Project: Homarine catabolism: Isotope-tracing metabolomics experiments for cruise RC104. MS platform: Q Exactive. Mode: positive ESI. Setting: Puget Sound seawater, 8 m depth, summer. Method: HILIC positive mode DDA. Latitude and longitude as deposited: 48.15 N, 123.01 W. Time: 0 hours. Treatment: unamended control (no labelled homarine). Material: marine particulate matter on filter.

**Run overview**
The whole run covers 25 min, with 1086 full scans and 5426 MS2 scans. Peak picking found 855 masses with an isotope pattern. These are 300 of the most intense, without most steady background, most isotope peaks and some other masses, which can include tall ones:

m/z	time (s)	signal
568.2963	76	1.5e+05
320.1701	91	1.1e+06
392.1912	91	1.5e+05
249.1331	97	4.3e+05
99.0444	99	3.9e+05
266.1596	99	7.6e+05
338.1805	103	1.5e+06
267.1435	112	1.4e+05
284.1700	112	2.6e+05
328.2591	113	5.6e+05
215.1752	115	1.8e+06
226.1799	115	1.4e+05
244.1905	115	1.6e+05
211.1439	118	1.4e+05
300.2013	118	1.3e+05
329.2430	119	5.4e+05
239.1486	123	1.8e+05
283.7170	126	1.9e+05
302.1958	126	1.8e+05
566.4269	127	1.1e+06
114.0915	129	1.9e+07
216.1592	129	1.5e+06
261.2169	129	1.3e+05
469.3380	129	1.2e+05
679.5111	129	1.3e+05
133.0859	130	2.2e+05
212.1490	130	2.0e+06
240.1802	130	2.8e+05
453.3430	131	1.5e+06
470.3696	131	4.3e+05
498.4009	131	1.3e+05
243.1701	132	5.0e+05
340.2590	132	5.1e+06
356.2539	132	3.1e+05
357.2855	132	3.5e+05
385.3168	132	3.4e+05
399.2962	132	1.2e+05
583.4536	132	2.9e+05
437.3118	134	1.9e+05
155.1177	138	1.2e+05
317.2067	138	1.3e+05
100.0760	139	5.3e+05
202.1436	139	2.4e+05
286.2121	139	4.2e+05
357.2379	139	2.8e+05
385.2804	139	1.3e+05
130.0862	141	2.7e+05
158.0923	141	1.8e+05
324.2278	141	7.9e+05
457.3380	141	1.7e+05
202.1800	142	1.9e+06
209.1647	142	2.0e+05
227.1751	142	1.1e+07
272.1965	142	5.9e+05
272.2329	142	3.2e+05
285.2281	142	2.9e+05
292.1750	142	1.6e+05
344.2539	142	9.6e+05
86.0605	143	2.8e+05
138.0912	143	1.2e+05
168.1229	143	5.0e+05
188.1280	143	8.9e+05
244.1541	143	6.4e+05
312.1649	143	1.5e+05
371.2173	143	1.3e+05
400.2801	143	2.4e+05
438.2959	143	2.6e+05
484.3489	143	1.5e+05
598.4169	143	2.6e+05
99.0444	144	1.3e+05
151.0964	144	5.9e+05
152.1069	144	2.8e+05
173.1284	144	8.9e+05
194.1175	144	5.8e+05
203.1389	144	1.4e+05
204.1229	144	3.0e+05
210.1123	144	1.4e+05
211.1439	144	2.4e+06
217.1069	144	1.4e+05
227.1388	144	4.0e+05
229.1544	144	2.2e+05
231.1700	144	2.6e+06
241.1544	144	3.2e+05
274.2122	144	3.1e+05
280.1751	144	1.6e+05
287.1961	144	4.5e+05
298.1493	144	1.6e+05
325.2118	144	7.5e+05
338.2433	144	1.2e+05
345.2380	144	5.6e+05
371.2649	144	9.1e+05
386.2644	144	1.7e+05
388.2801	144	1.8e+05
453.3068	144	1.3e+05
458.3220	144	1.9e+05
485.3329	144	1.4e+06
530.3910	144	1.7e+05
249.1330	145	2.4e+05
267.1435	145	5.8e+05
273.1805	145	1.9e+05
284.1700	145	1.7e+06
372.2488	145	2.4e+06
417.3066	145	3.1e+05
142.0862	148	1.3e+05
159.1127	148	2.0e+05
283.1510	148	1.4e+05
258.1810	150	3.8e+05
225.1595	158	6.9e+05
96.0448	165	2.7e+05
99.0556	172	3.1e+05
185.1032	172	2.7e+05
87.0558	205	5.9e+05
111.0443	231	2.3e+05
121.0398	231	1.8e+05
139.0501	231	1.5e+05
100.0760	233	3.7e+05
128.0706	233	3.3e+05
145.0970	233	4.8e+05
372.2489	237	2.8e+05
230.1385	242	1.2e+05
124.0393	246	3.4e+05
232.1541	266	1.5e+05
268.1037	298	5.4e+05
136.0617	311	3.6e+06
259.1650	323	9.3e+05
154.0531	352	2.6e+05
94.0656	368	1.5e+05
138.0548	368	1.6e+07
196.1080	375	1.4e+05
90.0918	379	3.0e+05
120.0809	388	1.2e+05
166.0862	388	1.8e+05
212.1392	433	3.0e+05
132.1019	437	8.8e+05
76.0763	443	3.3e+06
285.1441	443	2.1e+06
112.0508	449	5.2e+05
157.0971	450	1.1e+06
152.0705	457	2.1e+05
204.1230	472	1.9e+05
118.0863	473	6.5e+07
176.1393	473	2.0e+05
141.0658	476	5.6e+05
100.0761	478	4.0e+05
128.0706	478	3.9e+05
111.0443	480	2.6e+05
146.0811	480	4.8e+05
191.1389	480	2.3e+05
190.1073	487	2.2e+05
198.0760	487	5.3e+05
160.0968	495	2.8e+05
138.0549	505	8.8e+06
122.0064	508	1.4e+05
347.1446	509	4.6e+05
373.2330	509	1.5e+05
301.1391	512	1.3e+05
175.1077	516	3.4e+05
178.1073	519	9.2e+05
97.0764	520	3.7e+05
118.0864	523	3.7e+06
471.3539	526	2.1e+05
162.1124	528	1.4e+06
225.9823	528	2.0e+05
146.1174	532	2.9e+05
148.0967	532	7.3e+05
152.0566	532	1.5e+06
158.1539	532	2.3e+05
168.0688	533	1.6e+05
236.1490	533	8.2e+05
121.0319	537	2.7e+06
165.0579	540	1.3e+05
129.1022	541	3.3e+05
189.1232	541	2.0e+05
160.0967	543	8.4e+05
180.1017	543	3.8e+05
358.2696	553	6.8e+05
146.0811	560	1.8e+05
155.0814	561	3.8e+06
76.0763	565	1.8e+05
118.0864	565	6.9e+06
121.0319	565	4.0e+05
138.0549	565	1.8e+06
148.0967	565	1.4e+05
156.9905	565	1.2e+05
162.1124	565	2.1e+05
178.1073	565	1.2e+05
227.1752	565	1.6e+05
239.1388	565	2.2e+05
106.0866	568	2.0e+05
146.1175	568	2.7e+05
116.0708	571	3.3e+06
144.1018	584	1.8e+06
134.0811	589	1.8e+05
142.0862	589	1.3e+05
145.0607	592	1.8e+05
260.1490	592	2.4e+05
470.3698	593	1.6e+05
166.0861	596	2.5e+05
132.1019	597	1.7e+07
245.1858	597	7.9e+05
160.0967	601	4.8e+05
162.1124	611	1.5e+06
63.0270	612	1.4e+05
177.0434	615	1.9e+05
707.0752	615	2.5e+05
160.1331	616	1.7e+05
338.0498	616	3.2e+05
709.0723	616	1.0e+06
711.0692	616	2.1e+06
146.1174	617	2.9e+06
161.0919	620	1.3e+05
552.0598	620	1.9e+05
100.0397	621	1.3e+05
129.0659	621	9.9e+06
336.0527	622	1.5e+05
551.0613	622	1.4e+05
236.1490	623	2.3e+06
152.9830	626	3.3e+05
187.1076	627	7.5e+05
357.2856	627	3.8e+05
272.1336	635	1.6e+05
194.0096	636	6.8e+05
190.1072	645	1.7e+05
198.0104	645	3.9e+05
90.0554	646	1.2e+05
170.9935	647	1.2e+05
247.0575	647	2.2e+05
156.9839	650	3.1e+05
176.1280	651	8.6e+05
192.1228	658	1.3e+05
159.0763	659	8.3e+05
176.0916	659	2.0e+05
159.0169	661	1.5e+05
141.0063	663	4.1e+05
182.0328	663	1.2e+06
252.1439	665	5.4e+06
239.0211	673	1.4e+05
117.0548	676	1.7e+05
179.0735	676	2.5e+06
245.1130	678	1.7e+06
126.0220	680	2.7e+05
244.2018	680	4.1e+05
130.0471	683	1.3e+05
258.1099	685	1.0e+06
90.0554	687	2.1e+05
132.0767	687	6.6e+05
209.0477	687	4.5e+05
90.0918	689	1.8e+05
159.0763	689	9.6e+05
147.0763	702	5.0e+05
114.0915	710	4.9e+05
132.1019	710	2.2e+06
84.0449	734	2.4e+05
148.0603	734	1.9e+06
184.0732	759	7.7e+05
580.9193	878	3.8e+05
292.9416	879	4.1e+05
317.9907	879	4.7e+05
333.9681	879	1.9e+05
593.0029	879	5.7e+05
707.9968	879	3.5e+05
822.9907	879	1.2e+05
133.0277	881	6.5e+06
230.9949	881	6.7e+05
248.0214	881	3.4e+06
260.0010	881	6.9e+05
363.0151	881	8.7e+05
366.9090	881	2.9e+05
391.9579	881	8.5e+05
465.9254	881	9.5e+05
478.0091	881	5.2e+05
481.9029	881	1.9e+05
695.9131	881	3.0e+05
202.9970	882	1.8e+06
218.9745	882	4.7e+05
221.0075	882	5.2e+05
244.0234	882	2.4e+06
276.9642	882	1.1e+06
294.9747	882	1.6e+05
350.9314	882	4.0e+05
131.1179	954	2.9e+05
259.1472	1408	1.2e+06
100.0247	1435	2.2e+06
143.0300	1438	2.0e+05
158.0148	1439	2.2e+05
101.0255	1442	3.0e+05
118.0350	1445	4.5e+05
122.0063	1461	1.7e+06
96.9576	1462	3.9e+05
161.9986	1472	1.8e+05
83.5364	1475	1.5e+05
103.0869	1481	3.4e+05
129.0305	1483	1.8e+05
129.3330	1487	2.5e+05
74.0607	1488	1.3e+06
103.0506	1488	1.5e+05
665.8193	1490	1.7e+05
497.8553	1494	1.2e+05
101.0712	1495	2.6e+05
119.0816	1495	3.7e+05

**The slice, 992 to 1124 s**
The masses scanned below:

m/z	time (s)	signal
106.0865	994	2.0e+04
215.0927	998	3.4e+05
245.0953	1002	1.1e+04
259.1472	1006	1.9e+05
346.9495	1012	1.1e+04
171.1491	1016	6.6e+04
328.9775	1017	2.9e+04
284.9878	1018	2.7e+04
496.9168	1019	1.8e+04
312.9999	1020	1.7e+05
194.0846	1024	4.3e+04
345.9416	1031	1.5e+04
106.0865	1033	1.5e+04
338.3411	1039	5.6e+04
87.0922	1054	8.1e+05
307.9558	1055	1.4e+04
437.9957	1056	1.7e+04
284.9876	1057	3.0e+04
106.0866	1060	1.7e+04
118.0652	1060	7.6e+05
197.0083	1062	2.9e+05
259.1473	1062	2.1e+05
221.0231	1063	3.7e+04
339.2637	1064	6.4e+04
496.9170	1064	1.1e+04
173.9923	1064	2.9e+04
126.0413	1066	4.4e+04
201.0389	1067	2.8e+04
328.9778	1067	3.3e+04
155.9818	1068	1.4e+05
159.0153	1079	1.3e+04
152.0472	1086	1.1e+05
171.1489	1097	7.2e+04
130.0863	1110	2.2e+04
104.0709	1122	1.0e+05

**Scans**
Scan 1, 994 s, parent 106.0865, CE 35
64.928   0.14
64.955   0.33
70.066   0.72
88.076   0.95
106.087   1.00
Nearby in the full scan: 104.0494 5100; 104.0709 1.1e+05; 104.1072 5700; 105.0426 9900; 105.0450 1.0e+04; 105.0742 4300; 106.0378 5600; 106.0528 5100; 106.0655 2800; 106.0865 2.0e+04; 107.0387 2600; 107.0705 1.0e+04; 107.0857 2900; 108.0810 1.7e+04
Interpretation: [M+H]+ of C4H11NO2: Diethanolamine, OCCNCCO. Estimated probability 0.96. Likely class: Organonitrogen compounds.
Peak formulas, by exact mass:
- 70.066: C4H8N+ (loss of 2 H2O)
- 88.076: C4H10NO+ (loss of H2O)
- 106.087: C4H12NO2+ precursor
Structure candidates for C4H11NO2 [M+H]+, most likely first:
- Diethanolamine, OCCNCCO, p=96%
- something else, p=4%

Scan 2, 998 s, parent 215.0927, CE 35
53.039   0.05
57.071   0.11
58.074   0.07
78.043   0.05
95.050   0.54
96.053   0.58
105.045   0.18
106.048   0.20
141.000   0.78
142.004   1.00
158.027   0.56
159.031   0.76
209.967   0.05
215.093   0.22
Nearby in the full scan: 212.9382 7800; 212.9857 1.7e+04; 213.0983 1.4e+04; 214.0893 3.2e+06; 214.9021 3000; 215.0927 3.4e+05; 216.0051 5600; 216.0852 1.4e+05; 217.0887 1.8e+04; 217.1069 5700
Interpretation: Mass differences fit C4H8 to 159.031. By mass alone: 105.045 C6H5N2+, 95.050 C6H7O+.

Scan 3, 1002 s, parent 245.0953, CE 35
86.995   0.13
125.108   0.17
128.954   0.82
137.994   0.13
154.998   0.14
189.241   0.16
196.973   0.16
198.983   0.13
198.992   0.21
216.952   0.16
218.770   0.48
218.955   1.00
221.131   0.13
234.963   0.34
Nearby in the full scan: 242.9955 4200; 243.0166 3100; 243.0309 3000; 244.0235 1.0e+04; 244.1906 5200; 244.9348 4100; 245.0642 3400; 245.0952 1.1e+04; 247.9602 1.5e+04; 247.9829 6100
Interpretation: Composition C10H17N2O3S+; not identified further. Another ion of the same compound would help confirm this. Much of the strong signal is not assigned to this ion.

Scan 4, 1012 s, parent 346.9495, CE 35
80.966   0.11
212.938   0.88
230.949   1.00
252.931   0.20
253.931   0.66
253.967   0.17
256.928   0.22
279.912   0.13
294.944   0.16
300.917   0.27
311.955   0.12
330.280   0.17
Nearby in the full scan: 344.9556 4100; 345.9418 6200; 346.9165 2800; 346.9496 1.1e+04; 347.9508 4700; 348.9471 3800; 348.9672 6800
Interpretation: Likely inorganic or metal-containing ion. Estimated probability 0.80.

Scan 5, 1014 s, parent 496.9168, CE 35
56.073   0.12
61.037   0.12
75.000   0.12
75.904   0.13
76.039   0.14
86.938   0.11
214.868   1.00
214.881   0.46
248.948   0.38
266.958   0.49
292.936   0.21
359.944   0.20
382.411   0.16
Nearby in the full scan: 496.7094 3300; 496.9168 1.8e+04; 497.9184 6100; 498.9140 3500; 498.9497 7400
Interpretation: Likely inorganic or metal-containing ion. Estimated probability 0.80.

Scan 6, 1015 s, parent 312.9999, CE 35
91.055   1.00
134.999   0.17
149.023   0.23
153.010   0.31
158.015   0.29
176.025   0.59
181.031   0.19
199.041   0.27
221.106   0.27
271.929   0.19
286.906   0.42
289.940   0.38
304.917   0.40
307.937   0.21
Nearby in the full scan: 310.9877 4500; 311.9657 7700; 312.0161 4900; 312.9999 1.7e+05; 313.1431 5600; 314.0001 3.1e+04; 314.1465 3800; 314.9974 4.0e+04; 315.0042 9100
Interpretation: By mass alone: 149.023 C8H5O3+, 91.055 C7H7+.

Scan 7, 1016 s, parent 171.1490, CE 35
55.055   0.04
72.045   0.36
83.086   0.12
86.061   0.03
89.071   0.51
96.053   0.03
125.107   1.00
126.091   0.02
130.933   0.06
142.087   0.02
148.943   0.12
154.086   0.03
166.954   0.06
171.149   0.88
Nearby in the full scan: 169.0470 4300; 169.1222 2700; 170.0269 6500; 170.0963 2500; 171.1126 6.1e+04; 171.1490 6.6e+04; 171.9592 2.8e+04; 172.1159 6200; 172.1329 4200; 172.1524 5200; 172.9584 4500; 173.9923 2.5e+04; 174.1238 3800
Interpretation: Tentatively Nepsilon,nepsilon,nepsilon-trimethyllysine, C[N+](C)(C)CCCCC(N)C(=O)[O-] (C9H20N2O2, [M+H-H2O]+). Another ion of the same compound would help confirm this. Estimated probability 0.57.
Peak formulas, by exact mass:
- 55.055: C4H7+
- 72.045: C3H6NO+ (loss of C6H13N)
- 83.086: C6H11+ (loss of C3H8N2O)
- 89.071: C3H9N2O+ (loss of C6H10)
- 125.107: C7H13N2+ (loss of C2H6O)
- 171.149: C9H19N2O+ precursor

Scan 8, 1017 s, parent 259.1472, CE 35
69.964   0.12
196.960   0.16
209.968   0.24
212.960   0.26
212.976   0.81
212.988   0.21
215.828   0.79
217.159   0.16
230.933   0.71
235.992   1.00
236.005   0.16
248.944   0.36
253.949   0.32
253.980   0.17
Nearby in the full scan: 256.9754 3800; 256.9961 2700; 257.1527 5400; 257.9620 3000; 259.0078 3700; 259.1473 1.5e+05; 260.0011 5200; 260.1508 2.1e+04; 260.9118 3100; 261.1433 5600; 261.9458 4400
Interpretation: Likely inorganic or metal-containing ion. A better scan would help confirm this. Estimated probability 0.78.

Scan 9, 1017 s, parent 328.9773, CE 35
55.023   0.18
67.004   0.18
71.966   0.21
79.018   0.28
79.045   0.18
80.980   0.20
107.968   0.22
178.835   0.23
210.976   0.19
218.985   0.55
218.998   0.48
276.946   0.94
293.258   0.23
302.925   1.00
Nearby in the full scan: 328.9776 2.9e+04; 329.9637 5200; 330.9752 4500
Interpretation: Likely inorganic or metal-containing ion. Estimated probability 0.65.

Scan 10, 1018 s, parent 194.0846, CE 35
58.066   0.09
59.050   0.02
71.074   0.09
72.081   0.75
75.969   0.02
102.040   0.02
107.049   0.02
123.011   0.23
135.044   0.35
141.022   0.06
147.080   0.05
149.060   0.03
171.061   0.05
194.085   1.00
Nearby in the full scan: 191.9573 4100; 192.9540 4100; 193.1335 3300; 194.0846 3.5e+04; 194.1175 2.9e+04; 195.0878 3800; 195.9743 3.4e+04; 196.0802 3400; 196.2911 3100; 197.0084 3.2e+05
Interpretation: Ion formula probably C7H16NO3S+. Estimated probability 0.77.
Peak formulas, by exact mass:
- 58.066: C3H8N+
- 72.081: C4H10N+
- 123.011: C3H7O3S+ (loss of C4H9N)
- 194.085: C7H16NO3S+ precursor

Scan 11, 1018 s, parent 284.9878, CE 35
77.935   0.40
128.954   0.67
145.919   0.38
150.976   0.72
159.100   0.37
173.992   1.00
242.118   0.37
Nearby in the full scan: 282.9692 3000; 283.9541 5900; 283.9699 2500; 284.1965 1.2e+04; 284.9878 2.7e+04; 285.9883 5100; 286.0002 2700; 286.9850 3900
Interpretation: Likely inorganic or metal-containing ion. A better scan would help confirm this. Estimated probability 0.78.

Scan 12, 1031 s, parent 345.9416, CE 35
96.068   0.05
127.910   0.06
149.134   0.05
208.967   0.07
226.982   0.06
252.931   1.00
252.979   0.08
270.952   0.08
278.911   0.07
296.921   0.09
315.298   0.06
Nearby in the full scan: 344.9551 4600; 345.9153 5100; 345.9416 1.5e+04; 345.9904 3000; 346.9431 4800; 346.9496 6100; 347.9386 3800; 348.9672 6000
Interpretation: Likely inorganic or metal-containing ion. Estimated probability 0.80.

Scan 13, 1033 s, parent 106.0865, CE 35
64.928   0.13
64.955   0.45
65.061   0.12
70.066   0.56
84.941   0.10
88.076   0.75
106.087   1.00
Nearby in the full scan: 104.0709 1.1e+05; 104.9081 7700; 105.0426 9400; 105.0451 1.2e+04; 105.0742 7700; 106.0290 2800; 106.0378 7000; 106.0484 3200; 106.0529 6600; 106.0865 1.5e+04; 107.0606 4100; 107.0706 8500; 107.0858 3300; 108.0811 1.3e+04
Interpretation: Ion formula probably C4H12NO2+. Another ion of the same compound would help confirm this. Estimated probability 0.88. The spectrum may be mixed.
Peak formulas, by exact mass:
- 70.066: C4H8N+ (loss of 2 H2O)
- 88.076: C4H10NO+ (loss of H2O)
- 106.087: C4H12NO2+ precursor

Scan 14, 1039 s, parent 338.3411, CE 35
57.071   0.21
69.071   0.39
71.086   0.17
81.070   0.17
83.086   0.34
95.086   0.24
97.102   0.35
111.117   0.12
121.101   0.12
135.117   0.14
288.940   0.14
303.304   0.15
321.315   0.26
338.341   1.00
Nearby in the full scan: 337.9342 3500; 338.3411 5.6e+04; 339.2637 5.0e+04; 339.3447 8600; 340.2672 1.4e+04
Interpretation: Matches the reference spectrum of FA 22:1 amide: C22H43NO, ion [M+H]+.
Peak formulas, by exact mass:
- 57.071: C4H9+
- 69.071: C5H9+
- 71.086: C5H11+
- 81.070: C6H9+
- 83.086: C6H11+
- 95.086: C7H11+
- 97.102: C7H13+
- 111.117: C8H15+
- 121.101: C9H13+
- 135.117: C10H15+
- 321.315: C22H41O+ (loss of NH3)
- 338.341: C22H44NO+ precursor

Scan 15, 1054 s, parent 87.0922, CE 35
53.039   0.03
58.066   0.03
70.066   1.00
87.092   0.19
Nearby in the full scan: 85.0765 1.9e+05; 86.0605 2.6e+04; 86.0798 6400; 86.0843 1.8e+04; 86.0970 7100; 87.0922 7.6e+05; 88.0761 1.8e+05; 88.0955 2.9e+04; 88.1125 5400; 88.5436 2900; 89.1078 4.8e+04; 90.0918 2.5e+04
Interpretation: Likely formula C4H10N2 ([M+H]+, ion C4H11N2+). Estimated probability 0.85.
Peak formulas, by exact mass:
- 70.066: C4H8N+ (loss of NH3)
- 87.092: C4H11N2+ precursor
Structure candidates for C4H10N2 [M+H]+, most likely first:
- 2-methylprop-1-ene-1,1-diamine, CC(C)=C(N)N, p=11%
- 1-imino-2-methylpropan-2-amine, CC(C)(N)C=N, p=4%
- but-3-ene-1,1-diamine, C=CCC(N)N, p=4%
- 2-(methylideneamino)propan-2-amine, C=NC(C)(C)N, p=4%
- pyrrolidin-3-amine, NC1CCNC1, p=3%
- something else, p=74%

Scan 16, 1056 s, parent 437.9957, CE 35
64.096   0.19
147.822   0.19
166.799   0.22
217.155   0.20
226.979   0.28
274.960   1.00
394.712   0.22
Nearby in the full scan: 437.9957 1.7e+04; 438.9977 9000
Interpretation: Likely inorganic or metal-containing ion. Estimated probability 0.65.

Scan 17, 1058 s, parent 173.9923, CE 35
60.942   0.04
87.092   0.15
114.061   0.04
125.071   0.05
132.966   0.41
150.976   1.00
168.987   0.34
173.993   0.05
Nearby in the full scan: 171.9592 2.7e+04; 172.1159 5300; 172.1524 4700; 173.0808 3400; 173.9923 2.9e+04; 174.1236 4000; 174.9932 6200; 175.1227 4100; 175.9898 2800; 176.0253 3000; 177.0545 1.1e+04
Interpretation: Likely inorganic or metal-containing ion. Estimated probability 0.80.

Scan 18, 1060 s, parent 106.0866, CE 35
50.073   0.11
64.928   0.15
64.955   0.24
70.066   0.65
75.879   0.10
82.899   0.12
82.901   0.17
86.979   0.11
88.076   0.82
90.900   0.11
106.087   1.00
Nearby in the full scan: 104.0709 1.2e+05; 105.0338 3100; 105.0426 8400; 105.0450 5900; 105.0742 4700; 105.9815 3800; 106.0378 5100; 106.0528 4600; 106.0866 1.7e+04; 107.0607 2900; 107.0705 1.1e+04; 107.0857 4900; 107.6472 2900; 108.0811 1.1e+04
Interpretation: Composition C4H12NO2+; not identified further. Another ion of the same compound would help confirm this. Estimated probability 0.91.
Peak formulas, by exact mass:
- 70.066: C4H8N+ (loss of 2 H2O)
- 88.076: C4H10NO+ (loss of H2O)
- 106.087: C4H12NO2+ precursor

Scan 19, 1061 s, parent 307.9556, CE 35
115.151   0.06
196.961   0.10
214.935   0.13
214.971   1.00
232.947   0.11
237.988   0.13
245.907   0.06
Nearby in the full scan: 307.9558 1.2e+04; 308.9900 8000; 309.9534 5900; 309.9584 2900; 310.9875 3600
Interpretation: Likely inorganic or metal-containing ion. Estimated probability 0.80.

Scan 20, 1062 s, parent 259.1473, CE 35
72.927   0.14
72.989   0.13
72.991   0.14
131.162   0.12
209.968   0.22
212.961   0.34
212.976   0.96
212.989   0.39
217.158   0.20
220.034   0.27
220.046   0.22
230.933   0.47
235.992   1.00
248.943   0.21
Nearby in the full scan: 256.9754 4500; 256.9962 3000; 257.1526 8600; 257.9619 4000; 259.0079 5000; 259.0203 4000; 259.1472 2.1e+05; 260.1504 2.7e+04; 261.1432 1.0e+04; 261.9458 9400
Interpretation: Likely inorganic or metal-containing ion. A better scan would help confirm this. Estimated probability 0.78.

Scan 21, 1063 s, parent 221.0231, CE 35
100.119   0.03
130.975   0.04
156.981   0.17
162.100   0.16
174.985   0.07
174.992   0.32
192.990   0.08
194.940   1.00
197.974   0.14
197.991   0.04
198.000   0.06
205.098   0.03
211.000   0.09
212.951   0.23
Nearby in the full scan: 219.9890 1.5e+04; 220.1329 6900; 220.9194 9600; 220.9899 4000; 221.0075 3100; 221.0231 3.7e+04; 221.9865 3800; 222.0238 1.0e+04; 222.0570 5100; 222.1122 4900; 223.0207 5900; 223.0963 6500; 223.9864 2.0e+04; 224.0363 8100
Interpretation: Likely inorganic or metal-containing ion. Estimated probability 0.80.

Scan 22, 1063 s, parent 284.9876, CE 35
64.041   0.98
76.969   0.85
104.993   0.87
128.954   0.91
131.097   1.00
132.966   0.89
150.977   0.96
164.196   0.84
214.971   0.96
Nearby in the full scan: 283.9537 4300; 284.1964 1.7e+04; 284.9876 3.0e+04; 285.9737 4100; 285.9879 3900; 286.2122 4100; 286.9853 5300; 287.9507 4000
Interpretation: Likely inorganic or metal-containing ion. A better scan would help confirm this. Estimated probability 0.78.

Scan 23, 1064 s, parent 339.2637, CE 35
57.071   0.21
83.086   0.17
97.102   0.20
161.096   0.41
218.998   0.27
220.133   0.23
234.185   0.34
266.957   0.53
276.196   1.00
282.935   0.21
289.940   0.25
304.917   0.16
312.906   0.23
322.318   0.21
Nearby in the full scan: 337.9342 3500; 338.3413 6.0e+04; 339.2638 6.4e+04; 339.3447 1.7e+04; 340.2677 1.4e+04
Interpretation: Ion formula probably C19H35N2O3+. Estimated probability 0.56.
Peak formulas, by exact mass:
- 57.071: C4H9+
- 83.086: C6H11+
- 97.102: C7H13+
- 161.096: C11H13O+
- 234.185: C15H24NO+
- 276.196: C17H26NO2+

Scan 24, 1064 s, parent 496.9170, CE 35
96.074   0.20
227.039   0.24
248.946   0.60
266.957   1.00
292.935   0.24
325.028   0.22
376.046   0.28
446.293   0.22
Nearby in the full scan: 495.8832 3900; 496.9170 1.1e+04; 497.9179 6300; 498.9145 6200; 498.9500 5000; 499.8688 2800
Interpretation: Likely inorganic or metal-containing ion. A better scan would help confirm this. Estimated probability 0.78.

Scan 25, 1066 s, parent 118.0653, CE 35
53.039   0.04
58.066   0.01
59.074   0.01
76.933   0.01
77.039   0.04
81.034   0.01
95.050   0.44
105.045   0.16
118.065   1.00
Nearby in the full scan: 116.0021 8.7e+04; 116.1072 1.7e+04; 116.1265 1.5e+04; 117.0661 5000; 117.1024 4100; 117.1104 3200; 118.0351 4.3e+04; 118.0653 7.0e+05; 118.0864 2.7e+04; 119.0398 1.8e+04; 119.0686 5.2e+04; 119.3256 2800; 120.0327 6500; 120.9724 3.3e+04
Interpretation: Ion formula probably C8H8N+.

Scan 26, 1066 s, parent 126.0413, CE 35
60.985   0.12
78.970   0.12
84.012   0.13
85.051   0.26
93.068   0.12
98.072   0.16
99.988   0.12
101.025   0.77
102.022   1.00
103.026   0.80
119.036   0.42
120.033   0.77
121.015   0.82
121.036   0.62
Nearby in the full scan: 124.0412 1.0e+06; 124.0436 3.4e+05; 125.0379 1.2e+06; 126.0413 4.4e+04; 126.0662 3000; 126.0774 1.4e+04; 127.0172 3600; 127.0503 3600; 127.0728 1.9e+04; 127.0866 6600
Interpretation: Not annotated.

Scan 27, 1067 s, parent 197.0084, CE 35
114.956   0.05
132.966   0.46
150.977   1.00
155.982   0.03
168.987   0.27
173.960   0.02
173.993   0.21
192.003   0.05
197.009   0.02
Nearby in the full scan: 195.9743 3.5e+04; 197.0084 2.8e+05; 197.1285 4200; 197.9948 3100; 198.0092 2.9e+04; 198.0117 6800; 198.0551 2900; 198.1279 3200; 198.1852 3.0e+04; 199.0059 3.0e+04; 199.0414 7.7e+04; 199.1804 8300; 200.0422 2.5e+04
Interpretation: Likely inorganic or metal-containing ion. Estimated probability 0.80.

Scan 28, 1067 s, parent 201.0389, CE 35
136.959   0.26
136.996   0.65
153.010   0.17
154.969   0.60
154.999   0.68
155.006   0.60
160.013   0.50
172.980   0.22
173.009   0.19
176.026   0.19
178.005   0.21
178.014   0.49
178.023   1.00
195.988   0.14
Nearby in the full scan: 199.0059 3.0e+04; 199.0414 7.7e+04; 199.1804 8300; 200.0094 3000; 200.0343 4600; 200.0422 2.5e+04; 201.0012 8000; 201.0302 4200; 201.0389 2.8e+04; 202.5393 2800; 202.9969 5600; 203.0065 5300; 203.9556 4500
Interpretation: Mass differences fit C2H4 to 173.009, C2H6O to 154.999. By mass alone: 173.009 C6H5O6+.

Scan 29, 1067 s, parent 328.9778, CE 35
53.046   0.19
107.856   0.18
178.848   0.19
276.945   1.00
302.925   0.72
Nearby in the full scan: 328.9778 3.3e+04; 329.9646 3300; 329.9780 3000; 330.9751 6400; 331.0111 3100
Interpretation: Likely inorganic or metal-containing ion. Estimated probability 0.65.

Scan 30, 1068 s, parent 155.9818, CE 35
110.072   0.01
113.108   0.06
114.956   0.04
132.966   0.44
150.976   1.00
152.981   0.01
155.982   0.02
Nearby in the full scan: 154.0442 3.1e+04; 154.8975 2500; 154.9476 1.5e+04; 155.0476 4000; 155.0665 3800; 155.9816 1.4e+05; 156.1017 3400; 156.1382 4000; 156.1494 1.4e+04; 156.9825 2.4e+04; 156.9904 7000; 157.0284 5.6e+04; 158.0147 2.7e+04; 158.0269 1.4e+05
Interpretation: Likely inorganic or metal-containing ion. Estimated probability 0.80.

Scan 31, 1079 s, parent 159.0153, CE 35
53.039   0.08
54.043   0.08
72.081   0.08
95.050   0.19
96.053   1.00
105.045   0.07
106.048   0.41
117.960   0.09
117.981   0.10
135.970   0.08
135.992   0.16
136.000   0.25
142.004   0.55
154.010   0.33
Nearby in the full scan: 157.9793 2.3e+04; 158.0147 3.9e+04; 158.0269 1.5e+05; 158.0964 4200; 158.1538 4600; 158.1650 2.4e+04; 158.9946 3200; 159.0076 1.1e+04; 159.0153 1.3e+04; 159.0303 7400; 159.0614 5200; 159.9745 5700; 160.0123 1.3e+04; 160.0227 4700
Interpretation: No annotation. The spectrum may be mixed.

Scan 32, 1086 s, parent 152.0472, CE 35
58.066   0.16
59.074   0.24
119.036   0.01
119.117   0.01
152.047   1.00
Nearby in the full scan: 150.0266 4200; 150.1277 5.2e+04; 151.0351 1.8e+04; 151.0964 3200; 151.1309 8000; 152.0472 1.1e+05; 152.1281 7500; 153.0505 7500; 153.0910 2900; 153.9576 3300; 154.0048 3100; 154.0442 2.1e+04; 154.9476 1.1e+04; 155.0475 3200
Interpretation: Likely formula C6H11NO ([M+K]+, ion C6H11KNO+). Another ion of the same compound would help confirm this. Estimated probability 0.74.
Peak formulas, by exact mass:
- 58.066: C3H8N+ (loss of C3H3KO)
- 152.047: C6H11KNO+ precursor

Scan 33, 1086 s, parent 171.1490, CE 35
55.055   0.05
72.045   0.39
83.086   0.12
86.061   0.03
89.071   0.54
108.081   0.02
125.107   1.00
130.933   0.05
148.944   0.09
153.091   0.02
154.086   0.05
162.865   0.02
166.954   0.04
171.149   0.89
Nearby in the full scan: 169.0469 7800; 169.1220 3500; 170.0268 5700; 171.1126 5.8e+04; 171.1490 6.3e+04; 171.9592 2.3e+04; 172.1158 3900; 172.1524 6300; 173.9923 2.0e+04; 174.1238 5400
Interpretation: Likely formula C9H18N2O ([M+H]+, ion C9H19N2O+). Estimated probability 0.80.
Peak formulas, by exact mass:
- 55.055: C4H7+
- 72.045: C3H6NO+ (loss of C6H13N)
- 83.086: C6H11+ (loss of C3H8N2O)
- 89.071: C3H9N2O+ (loss of C6H10)
- 125.107: C7H13N2+ (loss of C2H6O)
- 171.149: C9H19N2O+ precursor

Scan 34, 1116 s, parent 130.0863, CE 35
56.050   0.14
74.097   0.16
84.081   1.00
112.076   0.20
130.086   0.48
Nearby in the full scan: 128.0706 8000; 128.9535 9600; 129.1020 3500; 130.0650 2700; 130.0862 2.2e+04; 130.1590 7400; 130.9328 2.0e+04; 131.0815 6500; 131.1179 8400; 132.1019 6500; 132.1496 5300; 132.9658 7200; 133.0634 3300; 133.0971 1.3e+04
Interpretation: Likely formula C6H11NO2 ([M+H]+, ion C6H12NO2+). Estimated probability 0.97.
Peak formulas, by exact mass:
- 56.050: C3H6N+ (loss of C3H6O2)
- 74.097: C4H12N+ (loss of C2O2)
- 84.081: C5H10N+ (loss of CH2O2)
- 112.076: C6H10NO+ (loss of H2O)
- 130.086: C6H12NO2+ precursor

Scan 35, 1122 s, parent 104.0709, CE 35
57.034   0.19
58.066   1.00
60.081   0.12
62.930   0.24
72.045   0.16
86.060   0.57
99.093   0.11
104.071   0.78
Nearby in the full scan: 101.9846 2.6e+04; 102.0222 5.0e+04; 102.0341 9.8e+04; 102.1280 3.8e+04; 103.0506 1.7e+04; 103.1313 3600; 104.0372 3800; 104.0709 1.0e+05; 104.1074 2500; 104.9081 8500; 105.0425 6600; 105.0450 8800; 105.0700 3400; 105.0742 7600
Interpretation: Likely formula C4H9NO2 ([M+H]+, ion C4H10NO2+). Estimated probability 0.98.
Peak formulas, by exact mass:
- 57.034: C3H5O+ (loss of CH5NO)
- 58.066: C3H8N+ (loss of CH2O2)
- 60.081: C3H10N+ (loss of CO2)
- 72.045: C3H6NO+ (loss of CH4O)
- 86.060: C4H8NO+ (loss of H2O)
- 104.071: C4H10NO2+ precursor
Structure candidates for C4H9NO2 [M+H]+, most likely first:
- 3-aminoisobutanoic acid, CC(CN)C(=O)O, p=46%
- something else, p=54%

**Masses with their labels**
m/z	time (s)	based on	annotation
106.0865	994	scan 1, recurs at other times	Diethanolamine, C4H11NO2 [M+H]+, usually a lab contaminant (perhaps background, or a peak's tail)
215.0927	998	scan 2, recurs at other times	no label (perhaps background, or a peak's tail)
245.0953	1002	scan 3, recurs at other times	probably C10H17N2O3S+ (the spectrum may be mixed) (perhaps background, or a peak's tail)
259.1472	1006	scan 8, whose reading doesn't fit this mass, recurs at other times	no label (perhaps background, or a peak's tail)
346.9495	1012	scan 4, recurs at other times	probably an inorganic or metal-containing ion (perhaps background, or a peak's tail)
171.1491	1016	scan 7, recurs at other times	tentatively Nepsilon,nepsilon,nepsilon-trimethyllysine, C9H20N2O2 [M+H-H2O]+ (perhaps background, or a peak's tail)
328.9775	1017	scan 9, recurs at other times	probably an inorganic or metal-containing ion (perhaps background, or a peak's tail)
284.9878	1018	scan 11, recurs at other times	probably an inorganic or metal-containing ion (perhaps background, or a peak's tail)
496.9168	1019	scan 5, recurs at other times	probably an inorganic or metal-containing ion (perhaps background, or a peak's tail)
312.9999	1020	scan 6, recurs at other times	no label (perhaps background, or a peak's tail)
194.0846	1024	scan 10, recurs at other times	tentatively C7H16NO3S+ (perhaps background, or a peak's tail)
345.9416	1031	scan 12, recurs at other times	probably an inorganic or metal-containing ion (perhaps background, or a peak's tail)
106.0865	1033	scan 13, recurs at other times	tentatively C4H12NO2+ (the spectrum may be mixed) (perhaps background, or a peak's tail)
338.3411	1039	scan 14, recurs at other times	putatively FA 22:1 amide, C22H43NO [M+H]+, usually a lab contaminant (perhaps background, or a peak's tail)
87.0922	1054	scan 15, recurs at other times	probably C4H10N2 [M+H]+ (perhaps background, or a peak's tail)
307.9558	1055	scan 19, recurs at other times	probably an inorganic or metal-containing ion (perhaps background, or a peak's tail)
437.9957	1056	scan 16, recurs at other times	probably an inorganic or metal-containing ion (perhaps background, or a peak's tail)
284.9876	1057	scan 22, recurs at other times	probably an inorganic or metal-containing ion (perhaps background, or a peak's tail)
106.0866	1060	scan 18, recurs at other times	probably C4H12NO2+ (perhaps background, or a peak's tail)
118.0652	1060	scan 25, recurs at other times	tentatively C8H8N+ (perhaps background, or a peak's tail)
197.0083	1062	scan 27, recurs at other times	probably an inorganic or metal-containing ion (perhaps background, or a peak's tail)
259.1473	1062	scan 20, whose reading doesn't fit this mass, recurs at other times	no label (perhaps background, or a peak's tail)
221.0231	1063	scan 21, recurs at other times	probably an inorganic or metal-containing ion (perhaps background, or a peak's tail)
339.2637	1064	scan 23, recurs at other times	tentatively C19H35N2O3+ (perhaps background, or a peak's tail)
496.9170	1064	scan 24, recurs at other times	probably an inorganic or metal-containing ion (perhaps background, or a peak's tail)
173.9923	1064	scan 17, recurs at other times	probably an inorganic or metal-containing ion (perhaps background, or a peak's tail)
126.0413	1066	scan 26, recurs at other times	no label (perhaps background, or a peak's tail)
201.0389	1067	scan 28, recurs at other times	no label (perhaps background, or a peak's tail)
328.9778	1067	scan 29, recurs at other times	probably an inorganic or metal-containing ion (perhaps background, or a peak's tail)
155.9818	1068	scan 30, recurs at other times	probably an inorganic or metal-containing ion (perhaps background, or a peak's tail)
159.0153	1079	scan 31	no label
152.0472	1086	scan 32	probably C6H11NO [M+K]+
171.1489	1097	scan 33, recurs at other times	probably C9H18N2O [M+H]+ (perhaps background, or a peak's tail)
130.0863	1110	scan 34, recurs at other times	probably C6H11NO2 [M+H]+ (perhaps background, or a peak's tail)
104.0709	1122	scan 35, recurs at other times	probably C4H9NO2 [M+H]+ (perhaps background, or a peak's tail)